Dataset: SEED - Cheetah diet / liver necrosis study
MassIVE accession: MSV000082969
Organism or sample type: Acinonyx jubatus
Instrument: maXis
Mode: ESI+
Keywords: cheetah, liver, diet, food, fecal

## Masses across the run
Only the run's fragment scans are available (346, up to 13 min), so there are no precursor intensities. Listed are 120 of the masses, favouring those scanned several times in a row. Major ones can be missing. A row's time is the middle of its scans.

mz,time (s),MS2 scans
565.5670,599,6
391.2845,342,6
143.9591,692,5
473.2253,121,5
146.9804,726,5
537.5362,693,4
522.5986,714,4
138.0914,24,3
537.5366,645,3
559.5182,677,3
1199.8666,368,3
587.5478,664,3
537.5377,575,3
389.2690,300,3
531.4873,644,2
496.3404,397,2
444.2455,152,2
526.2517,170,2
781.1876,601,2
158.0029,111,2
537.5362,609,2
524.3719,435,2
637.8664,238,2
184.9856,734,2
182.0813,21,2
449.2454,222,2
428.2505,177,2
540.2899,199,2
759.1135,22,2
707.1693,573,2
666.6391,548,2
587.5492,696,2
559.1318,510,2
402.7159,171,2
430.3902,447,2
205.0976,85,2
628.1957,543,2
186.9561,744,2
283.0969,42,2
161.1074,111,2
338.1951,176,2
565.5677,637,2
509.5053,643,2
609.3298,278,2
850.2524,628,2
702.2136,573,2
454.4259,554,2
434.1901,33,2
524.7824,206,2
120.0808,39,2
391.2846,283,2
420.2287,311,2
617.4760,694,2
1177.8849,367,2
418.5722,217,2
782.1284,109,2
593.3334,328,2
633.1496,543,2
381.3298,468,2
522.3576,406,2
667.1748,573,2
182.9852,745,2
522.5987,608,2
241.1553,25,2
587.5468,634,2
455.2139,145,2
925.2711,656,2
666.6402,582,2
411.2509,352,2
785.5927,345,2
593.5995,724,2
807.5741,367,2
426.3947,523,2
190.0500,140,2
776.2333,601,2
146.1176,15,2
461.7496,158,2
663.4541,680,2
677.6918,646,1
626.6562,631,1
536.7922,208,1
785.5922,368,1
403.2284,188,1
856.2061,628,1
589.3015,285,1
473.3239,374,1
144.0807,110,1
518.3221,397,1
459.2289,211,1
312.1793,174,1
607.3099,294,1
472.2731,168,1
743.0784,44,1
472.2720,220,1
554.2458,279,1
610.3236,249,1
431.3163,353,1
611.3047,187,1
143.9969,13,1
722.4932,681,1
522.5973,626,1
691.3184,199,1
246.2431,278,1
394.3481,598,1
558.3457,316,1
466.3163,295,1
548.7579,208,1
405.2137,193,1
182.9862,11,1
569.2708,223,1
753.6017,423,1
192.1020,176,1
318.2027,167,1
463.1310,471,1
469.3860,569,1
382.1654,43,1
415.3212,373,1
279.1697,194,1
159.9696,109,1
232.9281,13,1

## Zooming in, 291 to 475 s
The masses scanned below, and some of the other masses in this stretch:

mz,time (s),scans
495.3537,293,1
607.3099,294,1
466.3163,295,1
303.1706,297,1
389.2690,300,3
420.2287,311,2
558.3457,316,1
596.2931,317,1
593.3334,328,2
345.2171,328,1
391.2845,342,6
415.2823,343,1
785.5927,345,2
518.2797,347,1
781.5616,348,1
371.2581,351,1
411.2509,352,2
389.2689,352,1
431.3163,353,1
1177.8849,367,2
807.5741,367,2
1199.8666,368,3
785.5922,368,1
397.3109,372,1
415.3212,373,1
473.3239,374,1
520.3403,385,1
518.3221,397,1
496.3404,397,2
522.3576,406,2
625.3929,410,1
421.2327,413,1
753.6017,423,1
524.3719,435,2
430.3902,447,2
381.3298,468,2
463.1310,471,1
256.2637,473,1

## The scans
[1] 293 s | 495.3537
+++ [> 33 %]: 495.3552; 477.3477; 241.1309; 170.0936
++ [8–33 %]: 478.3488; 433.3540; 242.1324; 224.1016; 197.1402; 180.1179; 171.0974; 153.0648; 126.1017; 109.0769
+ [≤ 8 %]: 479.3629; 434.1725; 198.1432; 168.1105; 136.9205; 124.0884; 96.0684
Ion formula probably C26H47N4O5+. A better scan would help confirm this.
Fragment ions:
  495.3552 = precursor
  433.3540 = C25H45N4O2+ (CH2O3 lost)
  241.1309 = C12H19NO4+•
  197.1402 = C9H17N4O+
  109.0769 = C6H9N2+
Candidates for C26H46N4O5 [M+H]+, with the chance of each:
  0.06 Cn1cncc1CC(NC(=O)CCNC(=O)CCCCCCCCCCCCCCCO)C(=O)O (in silico)
  0.05 CCCCCCCCCCCCCC(O)CC(=O)NCCC(=O)NC(Cc1cncn1C)C(=O)O (in silico)
  0.89 other

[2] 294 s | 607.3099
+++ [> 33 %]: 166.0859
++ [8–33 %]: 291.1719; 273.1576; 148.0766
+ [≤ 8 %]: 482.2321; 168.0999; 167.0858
C33H43N4O7+; most likely C33H42N4O7 as [M+H]+. No structure assigned. Class: Tetrapyrroles and derivatives.
Fragment ions:
  482.2321 = C31H32NO4+
  167.0858 = C13H11+
  166.0859 = C9H12NO2+
  148.0766 = C9H10NO+

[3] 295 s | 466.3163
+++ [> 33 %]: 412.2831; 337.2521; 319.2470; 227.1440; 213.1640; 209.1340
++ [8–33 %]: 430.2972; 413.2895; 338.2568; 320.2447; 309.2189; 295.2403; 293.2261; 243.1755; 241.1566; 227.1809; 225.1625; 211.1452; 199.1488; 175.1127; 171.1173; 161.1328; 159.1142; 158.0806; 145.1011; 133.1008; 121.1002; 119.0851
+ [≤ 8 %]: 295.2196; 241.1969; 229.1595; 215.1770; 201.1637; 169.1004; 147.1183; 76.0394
Likely glycocholic acid, CC(CCC(=O)NCC(=O)O)C1CCC2C3C(O)CC4CC(O)CCC4(C)C3CC(O)C12C (C26H43NO6, [M+H]+). Class: Steroids and steroid derivatives.
Fragment ions:
  430.2972 = C26H40NO4+ (2 H2O lost)
  413.2895 = C23H41O6+ (C3H3N lost)
  412.2831 = C23H40O6+•
  337.2521 = C24H33O+
  320.2447 = C16H34NO5+ (C10H10O lost)
  319.2470 = C17H35O5+ (C9H9NO lost)
  243.1755 = C17H23O+
  229.1595 = C16H21O+
  227.1440 = C16H19O+
  213.1640 = C16H21+
  201.1637 = C15H21+
  199.1488 = C15H19+
  175.1127 = C12H15O+
  171.1173 = C13H15+
  169.1004 = C13H13+
  161.1328 = C12H17+
  158.0806 = C7H12NO3+ (piece *C(C)CCC(=O)NCC(=O)O)
  145.1011 = C11H13+
  133.1008 = C10H13+
  119.0851 = C9H11+
  76.0394 = C2H6NO2+
Candidates for C26H43NO6 [M+H]+, with the chance of each:
  0.88 glycocholic acid, CC(CCC(=O)NCC(=O)O)C1CCC2C3C(O)CC4CC(O)CCC4(C)C3CC(O)C12C
  0.12 other

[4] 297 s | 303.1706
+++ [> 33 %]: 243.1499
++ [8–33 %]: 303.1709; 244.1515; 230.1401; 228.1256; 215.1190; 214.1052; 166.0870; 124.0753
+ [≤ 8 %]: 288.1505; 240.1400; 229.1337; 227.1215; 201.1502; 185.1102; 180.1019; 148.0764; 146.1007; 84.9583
Tentatively CCC1=C(C)C(=O)NC1=Cc1[nH]c(C)c(CCC(=O)O)c1C or a related isomer (C17H22N2O3, [M+H]+). Class: Tetrapyrroles and derivatives.
Fragment ions:
  303.1709 = precursor
  243.1499 = C15H19N2O+ (C2H4O2 lost)
  229.1337 = C14H17N2O+ (C3H6O2 lost)
  228.1256 = C14H16N2O+•
  215.1190 = C13H15N2O+ (C4H8O2 lost)
  180.1019 = C10H14NO2+ (C7H9NO lost)
  166.0870 = C9H12NO2+ (C8H11NO lost)
  148.0764 = C9H10NO+ (C8H13NO2 lost)
  124.0753 = C7H10NO+ (C10H13NO2 lost)
Candidates for C17H22N2O3 [M+H]+, with the chance of each:
  0.10 CCC1=C(C)C(=O)NC1=Cc1[nH]c(C)c(CCC(=O)O)c1C
  0.04 CCC1=C(CC)C(=Cc2[nH]cc(CCC(=O)O)c2C)NC1=O
  0.03 CCC1=C(C)C(=O)NC1=Cc1cc(C)c(CCCC(=O)O)[nH]1
  0.83 other

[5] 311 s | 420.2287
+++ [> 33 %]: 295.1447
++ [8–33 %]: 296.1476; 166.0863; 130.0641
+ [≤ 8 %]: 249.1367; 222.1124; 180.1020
Ion formula probably C25H30N3O3+.
Fragment ions:
  295.1447 = C18H19N2O2+ (C7H11NO lost)
  222.1124 = C12H16NO3+ (C13H14N2 lost)
  180.1020 = C10H14NO2+
  166.0863 = C9H12NO2+

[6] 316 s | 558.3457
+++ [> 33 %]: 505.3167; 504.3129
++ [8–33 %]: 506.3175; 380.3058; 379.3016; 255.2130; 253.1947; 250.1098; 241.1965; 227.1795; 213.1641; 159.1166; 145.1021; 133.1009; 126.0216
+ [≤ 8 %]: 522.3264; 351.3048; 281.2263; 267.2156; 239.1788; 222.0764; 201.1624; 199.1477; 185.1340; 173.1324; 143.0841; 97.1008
C29H52NO7S+; most likely C29H51NO7S as [M+H]+. No structure assigned. Class: Steroids and steroid derivatives.
Fragment ions:
  522.3264 = C29H48NO5S+ (2 H2O lost)
  504.3129 = C29H46NO4S+ (3 H2O lost)
  351.3048 = C26H39+
  281.2263 = C21H29+
  253.1947 = C19H25+
  239.1788 = C18H23+
  227.1795 = C17H23+
  222.0764 = C11H12NO4+
  213.1641 = C16H21+
  199.1477 = C15H19+
  173.1324 = C13H17+
  159.1166 = C12H15+
  145.1021 = C11H13+
  133.1009 = C10H13+
  126.0216 = C2H8NO3S+
  97.1008 = C7H13+
Candidates for C29H51NO7S [M+H]+, with the chance of each:
  0.44 CC(CCCC(C)C1CCC2C3C(O)CC4CC(O)CCC4(C)C3CC(O)C12C)C(=O)NCCS(=O)(=O)O
  0.56 other

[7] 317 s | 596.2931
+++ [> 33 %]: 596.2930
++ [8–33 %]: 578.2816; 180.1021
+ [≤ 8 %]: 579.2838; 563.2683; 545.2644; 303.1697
Ion formula probably C26H46NO14+. A better scan would help confirm this.
Fragment ions:
  596.2930 = precursor
  578.2816 = C26H44NO13+ (H2O lost)
  180.1021 = C10H14NO2+
Candidates for C26H47NO15 [M+H-H2O]+, with the chance of each:
  0.21 CCCCCCOC1OC(CO)C(O)C(OC2OC(CO)C(O)C(O)C2NC(C)=O)C1OC1OC(C)C(O)C(O)C1O
  0.79 other

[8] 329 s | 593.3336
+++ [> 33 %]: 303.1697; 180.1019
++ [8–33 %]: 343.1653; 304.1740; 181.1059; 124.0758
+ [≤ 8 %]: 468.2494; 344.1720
Tentatively Urobilinogen, CCC1=C(C)C(Cc2[nH]c(Cc3[nH]c(CC4NC(=O)C(C)=C4CC)c(C)c3CCC(=O)O)c(CCC(=O)O)c2C)NC1=O (C33H44N4O6, [M+H]+). Class: Tetrapyrroles and derivatives.
Fragment ions:
  468.2494 = C26H34N3O5+ (C7H11NO lost)
  343.1653 = C19H23N2O4+
  303.1697 = C17H23N2O3+
  180.1019 = C10H14NO2+
  124.0758 = C7H10NO+
Candidates for C33H44N4O6 [M+H]+, with the chance of each:
  0.65 Urobilinogen, CCC1=C(C)C(Cc2[nH]c(Cc3[nH]c(CC4NC(=O)C(C)=C4CC)c(C)c3CCC(=O)O)c(CCC(=O)O)c2C)NC1=O
  0.06 CCC1=C(C)C(Cc2[nH]c(Cc3[nH]c(CC4NC(=O)C(CC)=C4C)c(C)c3CCC(=O)O)c(CCC(=O)O)c2C)NC1=O
  0.29 other

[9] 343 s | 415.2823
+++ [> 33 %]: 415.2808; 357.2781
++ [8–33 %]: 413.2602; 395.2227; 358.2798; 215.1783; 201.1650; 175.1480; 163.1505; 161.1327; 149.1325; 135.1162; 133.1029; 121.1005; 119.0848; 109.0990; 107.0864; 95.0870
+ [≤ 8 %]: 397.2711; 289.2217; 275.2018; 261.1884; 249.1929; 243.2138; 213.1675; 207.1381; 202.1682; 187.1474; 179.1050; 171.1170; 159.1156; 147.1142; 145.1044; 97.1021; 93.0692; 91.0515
Likely ChenoDeoxyCholic acid, CC(CCC(=O)O)C1CCC2C3C(O)CC4CC(O)CCC4(C)C3CCC12C or a close isomer (C24H40O4, [M+Na]+). Class: Steroids and steroid derivatives.
Fragment ions:
  415.2808 = precursor
  397.2711 = C24H38NaO3+ (H2O lost)
  275.2018 = C18H27O2+ (C6H13NaO2 lost)
  207.1381 = C13H19O2+
  201.1650 = C15H21+
  187.1474 = C14H19+
  179.1050 = C9H16NaO2+
  175.1480 = C13H19+
  171.1170 = C13H15+
  161.1327 = C12H17+
  149.1325 = C11H17+
  135.1162 = C10H15+
  121.1005 = C9H13+
  119.0848 = C9H11+
  107.0864 = C8H11+
  97.1021 = C7H13+
  93.0692 = C7H9+

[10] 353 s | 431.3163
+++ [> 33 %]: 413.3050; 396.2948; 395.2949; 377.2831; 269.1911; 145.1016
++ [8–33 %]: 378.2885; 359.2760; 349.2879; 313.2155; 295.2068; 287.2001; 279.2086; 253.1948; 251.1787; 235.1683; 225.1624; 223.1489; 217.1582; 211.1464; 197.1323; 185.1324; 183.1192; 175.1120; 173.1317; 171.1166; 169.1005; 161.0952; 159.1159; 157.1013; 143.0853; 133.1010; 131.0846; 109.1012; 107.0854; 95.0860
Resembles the [M+H-2H2O]+ spectrum of 1beta-Hydroxycholic acid (CC(CCC(=O)O)C1CCC2C3C(O)CC4CC(O)CC(O)C4(C)C3CC(O)C12C, m/z 389.2686); the precursor differs by +C3H6. That gives C27H43O4+. The formula is firmer than the structure.
Fragment ions:
  413.3050 = C27H41O3+ (H2O lost)
  395.2949 = C27H39O2+ (2 H2O lost)
  377.2831 = C27H37O+ (3 H2O lost)
  349.2879 = C26H37+
  313.2155 = C21H29O2+ (C6H14O2 lost)
  287.2001 = C19H27O2+ (C8H16O2 lost)
  269.1911 = C19H25O+ (C8H18O3 lost)
  253.1948 = C19H25+ (C8H18O4 lost)
  223.1489 = C17H19+
  197.1323 = C15H17+
  185.1324 = C14H17+
  173.1317 = C13H17+
  171.1166 = C13H15+
  169.1005 = C13H13+
  157.1013 = C12H13+
  145.1016 = C11H13+
  143.0853 = C11H11+
  133.1010 = C10H13+
  107.0854 = C8H11+

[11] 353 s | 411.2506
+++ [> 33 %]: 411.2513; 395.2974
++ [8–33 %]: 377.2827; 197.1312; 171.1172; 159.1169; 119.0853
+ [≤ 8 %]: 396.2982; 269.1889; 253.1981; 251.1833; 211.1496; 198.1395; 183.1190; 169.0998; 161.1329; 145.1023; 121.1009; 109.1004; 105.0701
Ion formula probably C24H36NaO4+.
Fragment ions:
  411.2513 = precursor
  269.1889 = C17H26NaO+ (C7H10O3 lost)
  171.1172 = C13H15+
  161.1329 = C12H17+
  159.1169 = C12H15+
  145.1023 = C11H13+
  121.1009 = C9H13+
  119.0853 = C9H11+
  109.1004 = C8H13+
  105.0701 = C8H9+

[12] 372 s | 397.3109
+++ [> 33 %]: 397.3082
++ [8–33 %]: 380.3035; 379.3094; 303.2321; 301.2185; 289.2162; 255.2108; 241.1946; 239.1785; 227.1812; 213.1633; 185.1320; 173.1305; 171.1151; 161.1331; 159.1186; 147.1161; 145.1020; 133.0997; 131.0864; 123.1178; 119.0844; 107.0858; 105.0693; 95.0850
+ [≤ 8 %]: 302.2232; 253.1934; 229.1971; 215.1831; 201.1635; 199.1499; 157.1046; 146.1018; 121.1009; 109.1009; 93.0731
C27H41O2+; most likely C27H44O4 as [M+H-2H2O]+. No structure assigned. Class: Steroids and steroid derivatives.
Fragment ions:
  397.3082 = precursor
  303.2321 = C20H31O2+ (C7H10 lost)
  289.2162 = C19H29O2+ (C8H12 lost)
  255.2108 = C19H27+ (C8H14O2 lost)
  241.1946 = C18H25+ (C9H16O2 lost)
  213.1633 = C16H21+ (C11H20O2 lost)
  201.1635 = C15H21+ (C12H20O2 lost)
  185.1320 = C14H17+
  161.1331 = C12H17+
  147.1161 = C11H15+
  145.1020 = C11H13+
  131.0864 = C10H11+
  123.1178 = C9H15+
  121.1009 = C9H13+
  109.1009 = C8H13+
  107.0858 = C8H11+
  105.0693 = C8H9+
  95.0850 = C7H11+

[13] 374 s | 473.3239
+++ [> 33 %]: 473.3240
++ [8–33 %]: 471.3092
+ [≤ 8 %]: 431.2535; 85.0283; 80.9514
C27H46NaO5+; most likely C27H46O5 as [M+Na]+. No structure assigned.

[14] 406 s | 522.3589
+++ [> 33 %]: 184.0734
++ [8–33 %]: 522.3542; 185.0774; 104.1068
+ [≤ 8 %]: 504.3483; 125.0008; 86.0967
Composition C26H53NO7P+; not identified further. Class: Glycerophospholipids.
Fragment ions:
  522.3542 = precursor
  184.0734 = C5H15NO4P+
  125.0008 = C2H6O4P+
  104.1068 = C5H14NO+
  86.0967 = C5H12N+

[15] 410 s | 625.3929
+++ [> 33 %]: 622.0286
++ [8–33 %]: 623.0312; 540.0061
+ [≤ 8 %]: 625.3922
Ion formula probably C34H57O10+. This spectrum alone may not be enough to confirm it. Much of the strong signal is not assigned to this ion.

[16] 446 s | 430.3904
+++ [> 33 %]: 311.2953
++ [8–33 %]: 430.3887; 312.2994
Tentatively bis(2-hydroxyethyl)-methyl-(2-octadecanoyloxyethyl)azanium, CCCCCCCCCCCCCCCCCC(=O)OCC[N+](C)(CCO)CCO or a related isomer (C25H52NO4, [M]+).
Fragment ions:
  430.3887 = precursor
  311.2953 = C20H39O2+ (C5H13NO2 lost)

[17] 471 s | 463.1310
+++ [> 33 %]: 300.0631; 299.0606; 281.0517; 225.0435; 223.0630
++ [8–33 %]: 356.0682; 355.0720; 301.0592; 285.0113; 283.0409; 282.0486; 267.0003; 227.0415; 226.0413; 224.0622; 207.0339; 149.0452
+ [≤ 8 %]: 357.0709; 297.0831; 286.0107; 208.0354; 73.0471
No confident formula. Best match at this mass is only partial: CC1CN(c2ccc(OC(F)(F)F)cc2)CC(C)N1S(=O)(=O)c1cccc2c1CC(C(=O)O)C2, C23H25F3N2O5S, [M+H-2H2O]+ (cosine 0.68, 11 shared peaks).

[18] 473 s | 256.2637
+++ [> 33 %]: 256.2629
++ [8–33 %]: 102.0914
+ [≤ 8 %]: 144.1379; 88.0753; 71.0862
Tentatively 6-methyl-N-octylheptanamide, CCCCCCCCNC(=O)CCCCC(C)C or a related isomer (C16H33NO, [M+H]+).
Fragment ions:
  256.2629 = precursor
  144.1379 = C8H18NO+ (C8H16 lost)
  102.0914 = C5H12NO+ (C11H22 lost)
  88.0753 = C4H10NO+ (C12H24 lost)
  71.0862 = C5H11+ (C11H23NO lost)
Candidates for C16H33NO [M+H]+, with the chance of each:
  0.33 6-methyl-N-octylheptanamide, CCCCCCCCNC(=O)CCCCC(C)C
  0.22 N-(6-methylheptyl)octanamide, CCCCCCCC(=O)NCCCCCC(C)C
  0.12 N-(9-methyldecyl)pentanamide, CCCCC(=O)NCCCCCCCCC(C)C
  0.08 N-octyloctanamide, CCCCCCCCNC(=O)CCCCCCC
  0.05 Palmitamide, CCCCCCCCCCCCCCCC(N)=O
  0.20 other

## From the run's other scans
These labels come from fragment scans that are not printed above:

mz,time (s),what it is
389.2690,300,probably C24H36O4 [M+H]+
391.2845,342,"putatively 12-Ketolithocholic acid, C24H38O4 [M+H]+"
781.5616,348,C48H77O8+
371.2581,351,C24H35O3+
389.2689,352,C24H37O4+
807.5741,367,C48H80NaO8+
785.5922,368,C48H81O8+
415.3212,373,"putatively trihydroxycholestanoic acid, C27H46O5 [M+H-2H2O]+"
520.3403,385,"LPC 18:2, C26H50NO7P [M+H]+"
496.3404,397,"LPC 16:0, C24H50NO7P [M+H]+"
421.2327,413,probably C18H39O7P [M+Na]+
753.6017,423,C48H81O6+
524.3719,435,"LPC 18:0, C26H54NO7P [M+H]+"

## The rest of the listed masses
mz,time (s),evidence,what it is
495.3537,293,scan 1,tentatively C26H47N4O5+
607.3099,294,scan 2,probably C33H42N4O7 [M+H]+
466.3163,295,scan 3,"likely glycocholic acid, C26H43NO6 [M+H]+"
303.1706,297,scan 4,"tentatively CCC1=C(C)C(=O)NC1=Cc1[nH]c(C)c(CCC(=O)O)c1C or an isomer, C17H22N2O3 [M+H]+"
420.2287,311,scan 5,tentatively C25H30N3O3+
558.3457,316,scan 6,probably C29H51NO7S [M+H]+
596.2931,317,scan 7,tentatively C26H46NO14+
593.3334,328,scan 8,"tentatively Urobilinogen, C33H44N4O6 [M+H]+"
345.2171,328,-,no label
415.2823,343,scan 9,"likely ChenoDeoxyCholic acid or an isomer, C24H40O4 [M+Na]+"
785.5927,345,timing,probably [2M+H]+ of the molecule that gives 415.2823 (likely ChenoDeoxyCholic acid or an isomer)
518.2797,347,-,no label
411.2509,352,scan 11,tentatively C24H36NaO4+
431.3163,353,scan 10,C27H43O4+
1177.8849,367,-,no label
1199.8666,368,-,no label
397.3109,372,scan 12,probably C27H44O4 [M+H-2H2O]+
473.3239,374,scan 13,probably C27H46O5 [M+Na]+
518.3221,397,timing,probably [M+Na]+ of the molecule that gives 496.3404 (LPC 16:0)
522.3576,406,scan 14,C26H53NO7P+
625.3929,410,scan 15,tentatively C34H57O10+ (the spectrum may be mixed)
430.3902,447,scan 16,"tentatively bis(2-hydroxyethyl)-methyl-(2-octadecanoyloxyethyl)azanium or an isomer, C25H52NO4 [M]+, usually a lab contaminant"
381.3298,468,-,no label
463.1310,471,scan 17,no label
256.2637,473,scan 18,"tentatively 6-methyl-N-octylheptanamide or an isomer, C16H33NO [M+H]+"

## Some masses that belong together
- At 343 s, 2 masses probably come from one molecule, likely ChenoDeoxyCholic acid or an isomer (C24H40O4): 415.2823 [M+Na]+ and 785.5927 [2M+H]+.
- At 397 s, 2 masses probably come from one molecule, LPC 16:0 (C24H50NO7P): 496.3404 [M+H]+ and 518.3221 [M+Na]+.